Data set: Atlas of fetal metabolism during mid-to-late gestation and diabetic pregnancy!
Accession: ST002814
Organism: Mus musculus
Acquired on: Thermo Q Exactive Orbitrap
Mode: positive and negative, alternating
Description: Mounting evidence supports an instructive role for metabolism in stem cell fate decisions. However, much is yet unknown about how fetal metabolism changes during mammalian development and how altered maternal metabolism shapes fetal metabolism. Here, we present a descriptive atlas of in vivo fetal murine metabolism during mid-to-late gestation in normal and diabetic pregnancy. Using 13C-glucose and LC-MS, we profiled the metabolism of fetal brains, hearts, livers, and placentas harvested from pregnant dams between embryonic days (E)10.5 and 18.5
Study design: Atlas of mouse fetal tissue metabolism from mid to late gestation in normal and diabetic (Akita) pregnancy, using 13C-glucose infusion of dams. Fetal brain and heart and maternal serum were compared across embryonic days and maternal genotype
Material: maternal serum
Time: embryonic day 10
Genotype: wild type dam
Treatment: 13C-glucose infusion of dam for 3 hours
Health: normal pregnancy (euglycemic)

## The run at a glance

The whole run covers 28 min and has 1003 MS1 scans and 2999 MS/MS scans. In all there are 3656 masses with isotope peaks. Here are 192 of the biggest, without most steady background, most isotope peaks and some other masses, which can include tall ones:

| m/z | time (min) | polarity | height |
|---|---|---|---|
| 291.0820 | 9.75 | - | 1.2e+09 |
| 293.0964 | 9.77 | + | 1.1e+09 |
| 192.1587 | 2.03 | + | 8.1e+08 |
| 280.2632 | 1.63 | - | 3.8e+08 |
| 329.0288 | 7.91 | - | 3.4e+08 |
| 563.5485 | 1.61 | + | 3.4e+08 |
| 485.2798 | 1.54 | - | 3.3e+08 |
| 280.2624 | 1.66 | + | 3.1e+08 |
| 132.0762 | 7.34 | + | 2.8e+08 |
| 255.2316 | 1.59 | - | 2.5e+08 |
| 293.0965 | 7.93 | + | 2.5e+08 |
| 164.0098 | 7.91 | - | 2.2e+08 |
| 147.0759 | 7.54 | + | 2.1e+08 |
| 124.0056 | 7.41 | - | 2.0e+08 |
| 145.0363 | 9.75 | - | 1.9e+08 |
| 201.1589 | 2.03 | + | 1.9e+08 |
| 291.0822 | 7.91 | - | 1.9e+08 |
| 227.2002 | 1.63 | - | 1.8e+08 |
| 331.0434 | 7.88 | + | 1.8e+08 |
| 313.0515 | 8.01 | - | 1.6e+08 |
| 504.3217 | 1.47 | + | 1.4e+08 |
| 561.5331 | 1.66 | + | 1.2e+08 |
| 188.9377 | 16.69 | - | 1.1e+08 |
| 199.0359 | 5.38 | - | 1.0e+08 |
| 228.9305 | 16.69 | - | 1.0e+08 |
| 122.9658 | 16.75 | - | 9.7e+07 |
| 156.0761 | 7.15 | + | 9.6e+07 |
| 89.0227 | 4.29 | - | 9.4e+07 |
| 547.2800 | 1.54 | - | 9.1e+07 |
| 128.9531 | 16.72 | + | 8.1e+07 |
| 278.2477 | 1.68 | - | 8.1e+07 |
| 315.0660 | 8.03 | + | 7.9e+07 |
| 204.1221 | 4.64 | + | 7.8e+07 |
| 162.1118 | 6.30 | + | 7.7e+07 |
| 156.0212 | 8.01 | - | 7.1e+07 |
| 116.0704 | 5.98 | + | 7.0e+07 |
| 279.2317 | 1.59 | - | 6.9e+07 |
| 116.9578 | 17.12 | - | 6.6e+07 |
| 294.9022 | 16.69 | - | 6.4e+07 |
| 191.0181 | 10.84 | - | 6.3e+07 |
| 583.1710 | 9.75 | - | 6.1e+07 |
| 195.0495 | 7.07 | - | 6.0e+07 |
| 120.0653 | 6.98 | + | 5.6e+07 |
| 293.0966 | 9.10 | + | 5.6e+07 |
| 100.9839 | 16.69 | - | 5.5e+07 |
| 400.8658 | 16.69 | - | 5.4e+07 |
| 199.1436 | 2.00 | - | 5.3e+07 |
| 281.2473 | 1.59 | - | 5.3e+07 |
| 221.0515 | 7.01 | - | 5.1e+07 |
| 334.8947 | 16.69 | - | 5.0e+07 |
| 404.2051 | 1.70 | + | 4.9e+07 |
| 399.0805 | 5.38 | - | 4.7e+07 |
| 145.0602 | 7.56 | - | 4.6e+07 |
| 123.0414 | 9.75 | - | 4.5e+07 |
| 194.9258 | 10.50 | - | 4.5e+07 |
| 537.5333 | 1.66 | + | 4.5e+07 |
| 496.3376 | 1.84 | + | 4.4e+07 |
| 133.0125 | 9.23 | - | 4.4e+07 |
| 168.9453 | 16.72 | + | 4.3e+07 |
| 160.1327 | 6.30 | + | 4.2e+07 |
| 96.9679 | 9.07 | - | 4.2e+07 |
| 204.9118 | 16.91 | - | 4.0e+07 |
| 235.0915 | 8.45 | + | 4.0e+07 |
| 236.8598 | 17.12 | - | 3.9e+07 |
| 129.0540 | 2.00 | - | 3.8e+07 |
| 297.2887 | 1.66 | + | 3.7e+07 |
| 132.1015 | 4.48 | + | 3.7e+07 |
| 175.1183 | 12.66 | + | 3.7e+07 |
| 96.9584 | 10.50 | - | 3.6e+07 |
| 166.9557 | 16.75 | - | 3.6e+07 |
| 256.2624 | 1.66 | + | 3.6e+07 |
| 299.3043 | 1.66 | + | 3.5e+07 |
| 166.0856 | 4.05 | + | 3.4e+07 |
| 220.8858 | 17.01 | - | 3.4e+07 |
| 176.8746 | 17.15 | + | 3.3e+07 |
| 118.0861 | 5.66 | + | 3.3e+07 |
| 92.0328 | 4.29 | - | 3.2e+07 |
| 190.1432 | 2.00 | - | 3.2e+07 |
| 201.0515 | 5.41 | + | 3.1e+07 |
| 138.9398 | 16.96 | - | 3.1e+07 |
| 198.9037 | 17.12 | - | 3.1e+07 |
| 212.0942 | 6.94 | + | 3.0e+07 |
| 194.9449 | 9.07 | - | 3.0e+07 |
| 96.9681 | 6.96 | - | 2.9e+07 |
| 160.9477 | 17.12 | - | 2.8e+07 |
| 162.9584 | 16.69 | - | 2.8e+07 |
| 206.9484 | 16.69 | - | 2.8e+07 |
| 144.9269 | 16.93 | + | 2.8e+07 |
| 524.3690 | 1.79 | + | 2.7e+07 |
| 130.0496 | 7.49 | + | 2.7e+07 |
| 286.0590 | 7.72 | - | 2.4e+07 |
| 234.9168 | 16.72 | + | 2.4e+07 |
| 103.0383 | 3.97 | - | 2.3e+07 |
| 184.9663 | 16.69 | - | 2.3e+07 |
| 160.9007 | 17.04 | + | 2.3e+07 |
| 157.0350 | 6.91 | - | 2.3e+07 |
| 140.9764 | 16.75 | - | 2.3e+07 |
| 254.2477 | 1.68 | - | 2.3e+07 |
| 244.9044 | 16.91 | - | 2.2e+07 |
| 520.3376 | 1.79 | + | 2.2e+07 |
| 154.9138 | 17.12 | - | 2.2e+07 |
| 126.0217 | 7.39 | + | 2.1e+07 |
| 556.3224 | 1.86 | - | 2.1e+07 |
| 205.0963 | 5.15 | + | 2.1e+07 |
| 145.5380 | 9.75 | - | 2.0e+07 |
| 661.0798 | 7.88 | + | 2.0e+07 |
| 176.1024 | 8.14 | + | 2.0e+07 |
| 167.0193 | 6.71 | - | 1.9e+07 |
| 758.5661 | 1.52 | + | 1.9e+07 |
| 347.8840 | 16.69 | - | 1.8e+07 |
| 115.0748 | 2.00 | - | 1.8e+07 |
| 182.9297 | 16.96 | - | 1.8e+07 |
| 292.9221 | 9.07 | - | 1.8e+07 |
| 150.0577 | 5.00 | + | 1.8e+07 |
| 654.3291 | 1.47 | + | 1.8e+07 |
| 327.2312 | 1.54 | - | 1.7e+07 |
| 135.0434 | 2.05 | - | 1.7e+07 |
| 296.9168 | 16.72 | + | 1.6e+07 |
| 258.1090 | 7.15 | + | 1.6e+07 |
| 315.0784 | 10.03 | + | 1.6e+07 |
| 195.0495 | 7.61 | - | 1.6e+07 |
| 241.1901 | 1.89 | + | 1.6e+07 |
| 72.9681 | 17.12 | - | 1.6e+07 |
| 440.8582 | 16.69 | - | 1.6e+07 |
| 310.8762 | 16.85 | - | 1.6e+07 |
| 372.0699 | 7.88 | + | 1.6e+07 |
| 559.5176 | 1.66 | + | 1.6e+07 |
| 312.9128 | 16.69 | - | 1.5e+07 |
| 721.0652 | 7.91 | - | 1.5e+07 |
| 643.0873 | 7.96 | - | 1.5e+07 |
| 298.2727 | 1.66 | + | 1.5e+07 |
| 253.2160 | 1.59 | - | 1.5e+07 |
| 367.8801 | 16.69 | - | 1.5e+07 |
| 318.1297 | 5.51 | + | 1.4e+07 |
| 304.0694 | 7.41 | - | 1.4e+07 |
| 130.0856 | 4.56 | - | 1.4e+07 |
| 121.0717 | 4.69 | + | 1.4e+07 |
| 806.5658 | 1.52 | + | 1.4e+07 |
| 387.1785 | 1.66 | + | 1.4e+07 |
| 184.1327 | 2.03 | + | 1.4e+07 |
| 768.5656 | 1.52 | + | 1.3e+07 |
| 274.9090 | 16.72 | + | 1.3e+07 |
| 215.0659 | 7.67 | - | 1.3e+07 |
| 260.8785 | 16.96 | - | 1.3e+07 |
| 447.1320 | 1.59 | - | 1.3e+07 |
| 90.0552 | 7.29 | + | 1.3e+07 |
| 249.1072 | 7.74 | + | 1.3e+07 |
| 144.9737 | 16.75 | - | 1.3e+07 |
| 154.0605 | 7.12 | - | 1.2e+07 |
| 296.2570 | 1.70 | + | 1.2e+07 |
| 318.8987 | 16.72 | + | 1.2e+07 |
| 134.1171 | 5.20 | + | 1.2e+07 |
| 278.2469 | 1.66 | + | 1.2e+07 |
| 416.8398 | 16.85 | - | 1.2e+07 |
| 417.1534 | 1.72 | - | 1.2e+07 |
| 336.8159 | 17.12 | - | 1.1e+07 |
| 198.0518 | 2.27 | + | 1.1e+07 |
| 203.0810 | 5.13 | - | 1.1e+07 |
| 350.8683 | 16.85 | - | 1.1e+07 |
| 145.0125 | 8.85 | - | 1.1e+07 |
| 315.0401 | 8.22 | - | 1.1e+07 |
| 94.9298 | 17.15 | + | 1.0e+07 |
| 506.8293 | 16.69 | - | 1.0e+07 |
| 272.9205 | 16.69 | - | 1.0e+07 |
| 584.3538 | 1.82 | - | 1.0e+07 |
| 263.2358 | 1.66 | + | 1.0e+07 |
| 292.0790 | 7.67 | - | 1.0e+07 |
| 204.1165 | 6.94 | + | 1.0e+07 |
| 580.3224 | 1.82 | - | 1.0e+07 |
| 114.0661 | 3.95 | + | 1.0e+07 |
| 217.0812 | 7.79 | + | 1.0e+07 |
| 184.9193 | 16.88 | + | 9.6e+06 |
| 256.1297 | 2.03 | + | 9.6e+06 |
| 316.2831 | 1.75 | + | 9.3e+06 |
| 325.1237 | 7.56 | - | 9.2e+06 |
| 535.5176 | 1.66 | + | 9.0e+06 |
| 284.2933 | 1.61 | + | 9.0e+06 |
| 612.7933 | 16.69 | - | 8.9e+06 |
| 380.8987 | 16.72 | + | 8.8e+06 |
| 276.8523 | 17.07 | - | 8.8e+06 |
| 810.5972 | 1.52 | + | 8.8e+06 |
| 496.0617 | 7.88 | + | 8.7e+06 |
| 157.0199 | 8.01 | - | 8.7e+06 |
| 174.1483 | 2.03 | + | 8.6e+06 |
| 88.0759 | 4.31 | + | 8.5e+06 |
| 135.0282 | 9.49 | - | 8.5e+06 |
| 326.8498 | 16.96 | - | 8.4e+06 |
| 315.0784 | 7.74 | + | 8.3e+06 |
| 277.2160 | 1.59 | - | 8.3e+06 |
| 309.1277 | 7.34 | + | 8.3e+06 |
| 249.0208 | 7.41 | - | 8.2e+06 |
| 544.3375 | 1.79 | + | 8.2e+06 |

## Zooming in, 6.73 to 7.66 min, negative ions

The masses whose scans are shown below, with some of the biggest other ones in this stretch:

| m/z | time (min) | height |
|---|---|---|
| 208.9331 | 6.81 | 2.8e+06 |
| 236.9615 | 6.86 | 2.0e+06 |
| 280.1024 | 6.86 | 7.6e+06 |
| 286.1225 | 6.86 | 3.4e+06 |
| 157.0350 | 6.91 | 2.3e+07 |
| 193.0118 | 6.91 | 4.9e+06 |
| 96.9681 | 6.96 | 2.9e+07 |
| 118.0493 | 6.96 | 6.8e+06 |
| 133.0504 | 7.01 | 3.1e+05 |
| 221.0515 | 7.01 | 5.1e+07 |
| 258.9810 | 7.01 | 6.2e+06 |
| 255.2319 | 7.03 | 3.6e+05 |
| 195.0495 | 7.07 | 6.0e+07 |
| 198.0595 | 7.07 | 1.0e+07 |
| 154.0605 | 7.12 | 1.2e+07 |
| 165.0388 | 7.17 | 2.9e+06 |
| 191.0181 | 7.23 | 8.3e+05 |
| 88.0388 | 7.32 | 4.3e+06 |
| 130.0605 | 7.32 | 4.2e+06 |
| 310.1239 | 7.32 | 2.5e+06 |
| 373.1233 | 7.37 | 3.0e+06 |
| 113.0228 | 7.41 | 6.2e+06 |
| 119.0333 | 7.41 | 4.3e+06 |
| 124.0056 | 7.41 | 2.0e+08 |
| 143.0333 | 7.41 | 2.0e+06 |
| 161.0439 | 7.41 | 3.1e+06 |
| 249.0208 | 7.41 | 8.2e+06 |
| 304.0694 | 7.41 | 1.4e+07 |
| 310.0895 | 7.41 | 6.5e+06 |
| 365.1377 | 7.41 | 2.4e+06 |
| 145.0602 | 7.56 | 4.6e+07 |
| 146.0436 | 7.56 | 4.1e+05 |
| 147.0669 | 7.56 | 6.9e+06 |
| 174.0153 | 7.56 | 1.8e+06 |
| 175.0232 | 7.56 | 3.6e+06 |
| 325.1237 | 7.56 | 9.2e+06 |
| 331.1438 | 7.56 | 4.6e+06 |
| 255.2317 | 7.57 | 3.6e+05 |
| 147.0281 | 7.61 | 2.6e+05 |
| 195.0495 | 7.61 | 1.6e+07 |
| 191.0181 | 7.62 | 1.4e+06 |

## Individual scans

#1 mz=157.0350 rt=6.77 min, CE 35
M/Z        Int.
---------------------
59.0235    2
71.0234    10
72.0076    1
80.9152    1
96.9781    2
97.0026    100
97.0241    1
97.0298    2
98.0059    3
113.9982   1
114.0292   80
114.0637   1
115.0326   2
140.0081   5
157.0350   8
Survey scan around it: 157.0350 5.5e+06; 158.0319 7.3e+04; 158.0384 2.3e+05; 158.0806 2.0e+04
Tentative composition C4H5N4O3-. The call may need more than this one scan. Some main peaks are unassigned, so the spectrum may be mixed.

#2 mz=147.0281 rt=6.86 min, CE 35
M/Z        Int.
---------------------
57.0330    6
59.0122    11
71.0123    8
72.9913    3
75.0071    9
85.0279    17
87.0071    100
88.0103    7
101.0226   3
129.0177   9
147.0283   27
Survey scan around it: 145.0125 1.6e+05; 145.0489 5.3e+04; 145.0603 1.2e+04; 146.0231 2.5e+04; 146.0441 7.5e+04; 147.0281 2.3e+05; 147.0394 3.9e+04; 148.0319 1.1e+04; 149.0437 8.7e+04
Composition C5H7O5-; not identified further. Some main peaks are unassigned, so the spectrum may be mixed.

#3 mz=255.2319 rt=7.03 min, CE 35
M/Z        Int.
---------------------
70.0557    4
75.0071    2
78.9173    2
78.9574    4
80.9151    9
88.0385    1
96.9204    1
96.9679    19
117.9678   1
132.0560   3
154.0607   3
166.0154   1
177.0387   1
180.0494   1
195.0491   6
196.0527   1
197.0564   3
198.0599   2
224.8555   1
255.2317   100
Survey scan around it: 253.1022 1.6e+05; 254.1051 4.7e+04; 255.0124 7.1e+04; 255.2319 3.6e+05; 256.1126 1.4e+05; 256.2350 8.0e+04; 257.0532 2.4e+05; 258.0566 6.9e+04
Composition C16H31O2-; not identified further.

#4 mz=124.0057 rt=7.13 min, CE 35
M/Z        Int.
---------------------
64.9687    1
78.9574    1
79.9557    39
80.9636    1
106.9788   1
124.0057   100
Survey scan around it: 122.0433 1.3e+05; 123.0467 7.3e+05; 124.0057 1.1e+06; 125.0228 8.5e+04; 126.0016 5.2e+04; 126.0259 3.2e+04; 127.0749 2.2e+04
Reads as inorganic or metal-containing ion. (p = 0.80)

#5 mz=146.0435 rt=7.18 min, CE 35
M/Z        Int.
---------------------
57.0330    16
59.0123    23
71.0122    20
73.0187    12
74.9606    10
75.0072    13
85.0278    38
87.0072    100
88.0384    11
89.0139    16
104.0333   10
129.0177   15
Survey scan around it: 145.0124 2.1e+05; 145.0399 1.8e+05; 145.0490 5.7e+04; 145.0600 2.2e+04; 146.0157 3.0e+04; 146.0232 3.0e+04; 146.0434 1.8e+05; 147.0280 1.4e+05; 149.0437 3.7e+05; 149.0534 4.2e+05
Mass differences fit NH3 to 129.0177, C2H2O to 104.0333, C2H5NO2 to 71.0122.

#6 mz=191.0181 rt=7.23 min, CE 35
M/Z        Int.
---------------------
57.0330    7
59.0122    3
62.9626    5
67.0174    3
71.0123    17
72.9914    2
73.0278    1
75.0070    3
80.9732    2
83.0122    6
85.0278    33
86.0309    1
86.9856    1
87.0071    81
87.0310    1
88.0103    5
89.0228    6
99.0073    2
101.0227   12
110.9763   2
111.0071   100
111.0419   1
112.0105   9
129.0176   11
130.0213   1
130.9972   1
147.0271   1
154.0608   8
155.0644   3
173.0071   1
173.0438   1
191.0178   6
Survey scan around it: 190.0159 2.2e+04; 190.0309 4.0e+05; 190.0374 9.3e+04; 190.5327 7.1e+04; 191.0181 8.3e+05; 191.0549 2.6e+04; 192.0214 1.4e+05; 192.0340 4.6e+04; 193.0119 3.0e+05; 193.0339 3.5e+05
Composition C6H7O7-; not identified further. A better scan would help confirm this. Some main peaks are unassigned, so the spectrum may be mixed.

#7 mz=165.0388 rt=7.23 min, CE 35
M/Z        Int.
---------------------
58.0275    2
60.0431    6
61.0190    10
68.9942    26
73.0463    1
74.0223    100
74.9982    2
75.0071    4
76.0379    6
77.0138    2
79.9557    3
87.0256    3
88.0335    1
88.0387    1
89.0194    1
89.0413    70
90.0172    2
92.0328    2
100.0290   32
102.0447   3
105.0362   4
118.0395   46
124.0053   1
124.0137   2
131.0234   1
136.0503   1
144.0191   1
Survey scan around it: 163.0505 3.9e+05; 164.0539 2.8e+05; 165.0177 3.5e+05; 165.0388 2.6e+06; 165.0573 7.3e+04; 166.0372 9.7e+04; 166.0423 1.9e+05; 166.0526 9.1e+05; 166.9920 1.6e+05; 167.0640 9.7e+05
Composition C5H9O6-; not identified further. A better scan would help confirm this. Some main peaks are unassigned, so the spectrum may be mixed.

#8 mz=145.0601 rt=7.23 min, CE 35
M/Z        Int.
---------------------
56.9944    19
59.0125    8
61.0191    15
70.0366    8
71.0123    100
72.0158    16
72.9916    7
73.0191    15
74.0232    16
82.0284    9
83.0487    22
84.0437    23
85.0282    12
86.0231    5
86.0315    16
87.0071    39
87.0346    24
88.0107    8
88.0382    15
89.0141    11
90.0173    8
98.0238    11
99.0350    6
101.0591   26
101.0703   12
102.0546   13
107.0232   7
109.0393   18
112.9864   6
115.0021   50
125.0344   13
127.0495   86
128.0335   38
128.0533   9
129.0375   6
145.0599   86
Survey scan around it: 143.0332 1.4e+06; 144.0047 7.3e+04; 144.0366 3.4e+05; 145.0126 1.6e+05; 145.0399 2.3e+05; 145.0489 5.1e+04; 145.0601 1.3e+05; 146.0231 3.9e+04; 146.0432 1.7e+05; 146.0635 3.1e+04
Mass differences fit NH3 to 128.0335, H2O to 127.0495. Fragments with one fitting formula: 98.0238 C4H4NO2-. The spectrum may be mixed.

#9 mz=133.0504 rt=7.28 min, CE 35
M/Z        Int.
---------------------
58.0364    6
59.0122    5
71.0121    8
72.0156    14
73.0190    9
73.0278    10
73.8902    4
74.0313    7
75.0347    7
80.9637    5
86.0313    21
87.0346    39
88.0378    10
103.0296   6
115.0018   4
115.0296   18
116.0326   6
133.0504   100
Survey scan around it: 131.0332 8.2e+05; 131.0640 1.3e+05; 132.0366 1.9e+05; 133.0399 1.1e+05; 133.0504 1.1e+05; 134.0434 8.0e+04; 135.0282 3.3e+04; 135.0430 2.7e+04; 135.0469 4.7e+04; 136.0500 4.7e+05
Composition C5H9O4-; not identified further. A better scan would help confirm this. The spectrum may be mixed.

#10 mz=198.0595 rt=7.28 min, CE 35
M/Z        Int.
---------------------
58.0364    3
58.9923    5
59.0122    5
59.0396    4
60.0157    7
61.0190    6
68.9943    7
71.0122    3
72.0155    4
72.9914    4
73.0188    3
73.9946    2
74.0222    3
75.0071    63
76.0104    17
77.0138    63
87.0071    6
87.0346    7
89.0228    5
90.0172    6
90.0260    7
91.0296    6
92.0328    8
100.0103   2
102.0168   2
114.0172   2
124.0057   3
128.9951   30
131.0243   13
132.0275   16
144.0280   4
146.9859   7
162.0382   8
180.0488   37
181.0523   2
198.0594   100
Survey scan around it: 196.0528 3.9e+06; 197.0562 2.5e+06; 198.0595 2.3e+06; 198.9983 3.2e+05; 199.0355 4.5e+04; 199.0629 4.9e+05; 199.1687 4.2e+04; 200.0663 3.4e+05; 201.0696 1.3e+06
Mass differences fit H2O to 180.0488, 2 H2O to 162.0382.

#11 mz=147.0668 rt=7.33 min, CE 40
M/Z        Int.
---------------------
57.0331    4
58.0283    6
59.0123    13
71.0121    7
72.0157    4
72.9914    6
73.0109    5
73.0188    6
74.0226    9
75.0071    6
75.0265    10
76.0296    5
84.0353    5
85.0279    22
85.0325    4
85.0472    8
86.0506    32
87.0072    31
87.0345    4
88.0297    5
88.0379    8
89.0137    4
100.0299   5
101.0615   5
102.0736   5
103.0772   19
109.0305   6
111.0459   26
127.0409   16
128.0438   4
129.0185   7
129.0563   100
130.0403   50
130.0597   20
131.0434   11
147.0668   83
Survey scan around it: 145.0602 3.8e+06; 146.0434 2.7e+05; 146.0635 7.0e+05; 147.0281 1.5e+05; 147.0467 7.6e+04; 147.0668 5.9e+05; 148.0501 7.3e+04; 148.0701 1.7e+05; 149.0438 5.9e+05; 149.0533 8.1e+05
Mass differences fit NH3 to 130.0403, H2O to 129.0563, 2 H2O to 111.0459, CO2 to 103.0772. Fragments with one fitting formula: 130.0403 C7H4N3-, 129.0563 C6H9O3-, 103.0772 C5H11O2-.

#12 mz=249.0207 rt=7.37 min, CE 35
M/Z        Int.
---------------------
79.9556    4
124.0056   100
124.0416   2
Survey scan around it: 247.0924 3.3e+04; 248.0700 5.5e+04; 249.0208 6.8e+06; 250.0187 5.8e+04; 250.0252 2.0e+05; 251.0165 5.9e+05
Tentative composition C4H13N2O6S2-. Some main peaks are unassigned, so the spectrum may be mixed.

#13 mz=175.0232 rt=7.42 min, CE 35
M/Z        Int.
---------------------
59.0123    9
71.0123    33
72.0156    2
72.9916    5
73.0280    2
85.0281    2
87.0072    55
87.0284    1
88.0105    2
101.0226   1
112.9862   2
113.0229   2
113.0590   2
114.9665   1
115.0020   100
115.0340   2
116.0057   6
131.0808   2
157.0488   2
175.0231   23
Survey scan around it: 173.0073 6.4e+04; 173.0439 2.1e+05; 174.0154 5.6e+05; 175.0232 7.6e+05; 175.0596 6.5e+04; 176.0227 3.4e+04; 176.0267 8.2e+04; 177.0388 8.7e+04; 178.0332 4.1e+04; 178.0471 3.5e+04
Tentative composition C6H7O6-. The call may need more than this one scan. Some main peaks are unassigned, so the spectrum may be mixed.

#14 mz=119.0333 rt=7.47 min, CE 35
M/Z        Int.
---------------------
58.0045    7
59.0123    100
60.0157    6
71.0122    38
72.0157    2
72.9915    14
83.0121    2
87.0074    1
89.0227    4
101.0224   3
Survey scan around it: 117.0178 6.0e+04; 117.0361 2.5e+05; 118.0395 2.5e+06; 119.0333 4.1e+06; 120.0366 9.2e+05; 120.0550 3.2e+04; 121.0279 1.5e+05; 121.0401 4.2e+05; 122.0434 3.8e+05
Possibly a dimer of the ion at 59.0123. Mass differences fit C2H6O to 72.9915, C2H4O2 to 59.0123.

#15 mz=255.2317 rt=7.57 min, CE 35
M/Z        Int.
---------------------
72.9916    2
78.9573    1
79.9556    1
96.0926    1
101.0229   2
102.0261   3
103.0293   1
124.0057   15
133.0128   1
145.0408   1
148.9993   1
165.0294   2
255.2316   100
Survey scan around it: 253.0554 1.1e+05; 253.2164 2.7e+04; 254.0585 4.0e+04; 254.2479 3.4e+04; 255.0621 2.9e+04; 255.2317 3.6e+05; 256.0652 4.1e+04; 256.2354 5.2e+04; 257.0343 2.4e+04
Composition C16H31O2-; not identified further.

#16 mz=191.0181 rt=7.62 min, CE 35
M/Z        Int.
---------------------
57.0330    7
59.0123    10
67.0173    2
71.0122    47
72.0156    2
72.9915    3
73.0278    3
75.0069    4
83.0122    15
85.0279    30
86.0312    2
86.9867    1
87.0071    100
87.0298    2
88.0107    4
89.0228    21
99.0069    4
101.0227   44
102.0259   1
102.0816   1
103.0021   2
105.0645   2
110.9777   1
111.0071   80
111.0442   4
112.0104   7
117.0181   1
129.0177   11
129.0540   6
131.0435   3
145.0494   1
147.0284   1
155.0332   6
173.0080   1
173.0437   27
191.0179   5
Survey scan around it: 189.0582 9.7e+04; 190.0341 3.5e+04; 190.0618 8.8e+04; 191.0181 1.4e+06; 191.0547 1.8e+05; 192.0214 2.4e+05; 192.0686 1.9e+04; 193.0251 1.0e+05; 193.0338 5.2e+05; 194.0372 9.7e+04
Composition C6H7O7-; not identified further. Some main peaks are unassigned, so the spectrum may be mixed.

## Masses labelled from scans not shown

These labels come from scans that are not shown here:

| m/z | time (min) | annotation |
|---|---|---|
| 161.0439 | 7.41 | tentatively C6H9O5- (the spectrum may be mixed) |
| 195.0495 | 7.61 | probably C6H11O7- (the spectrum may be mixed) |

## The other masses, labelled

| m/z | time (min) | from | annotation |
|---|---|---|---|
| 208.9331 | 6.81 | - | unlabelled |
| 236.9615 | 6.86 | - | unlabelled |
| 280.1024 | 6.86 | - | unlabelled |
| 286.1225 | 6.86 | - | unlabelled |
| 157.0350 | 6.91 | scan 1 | tentatively C4H5N4O3- (the spectrum may be mixed) |
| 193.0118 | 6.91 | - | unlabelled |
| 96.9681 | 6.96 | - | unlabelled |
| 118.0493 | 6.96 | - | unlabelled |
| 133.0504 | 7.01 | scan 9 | probably C5H9O4- (the spectrum may be mixed) |
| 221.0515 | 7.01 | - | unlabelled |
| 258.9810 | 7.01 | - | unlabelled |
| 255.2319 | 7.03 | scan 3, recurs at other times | probably C16H31O2- (perhaps background, or a peak's tail) |
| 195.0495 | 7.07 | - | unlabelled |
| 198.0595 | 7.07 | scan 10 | unlabelled |
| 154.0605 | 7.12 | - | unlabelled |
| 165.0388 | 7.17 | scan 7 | probably C5H9O6- (the spectrum may be mixed) |
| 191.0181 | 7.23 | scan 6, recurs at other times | probably C6H7O7- (the spectrum may be mixed) (perhaps background, or a peak's tail) |
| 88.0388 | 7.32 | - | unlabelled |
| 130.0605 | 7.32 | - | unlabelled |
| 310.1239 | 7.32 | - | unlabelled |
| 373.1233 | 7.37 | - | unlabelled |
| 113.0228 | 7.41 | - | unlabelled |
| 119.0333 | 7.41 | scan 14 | unlabelled |
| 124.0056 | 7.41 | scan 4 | probably an inorganic or metal-containing ion |
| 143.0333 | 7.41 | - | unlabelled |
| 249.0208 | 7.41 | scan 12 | tentatively C4H13N2O6S2- (the spectrum may be mixed) |
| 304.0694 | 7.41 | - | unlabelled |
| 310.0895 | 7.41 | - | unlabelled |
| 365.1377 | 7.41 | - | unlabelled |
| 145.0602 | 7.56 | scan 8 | unlabelled |
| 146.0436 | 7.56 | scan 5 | unlabelled |
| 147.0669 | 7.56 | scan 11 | unlabelled |
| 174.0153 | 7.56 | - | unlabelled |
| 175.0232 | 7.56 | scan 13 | tentatively C6H7O6- (the spectrum may be mixed) |
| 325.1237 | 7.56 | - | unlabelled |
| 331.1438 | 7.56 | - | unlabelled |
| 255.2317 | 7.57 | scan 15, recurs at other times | probably C16H31O2- (perhaps background, or a peak's tail) |
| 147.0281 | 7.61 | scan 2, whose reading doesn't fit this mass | unlabelled |
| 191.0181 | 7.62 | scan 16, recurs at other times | probably C6H7O7- (the spectrum may be mixed) (perhaps background, or a peak's tail) |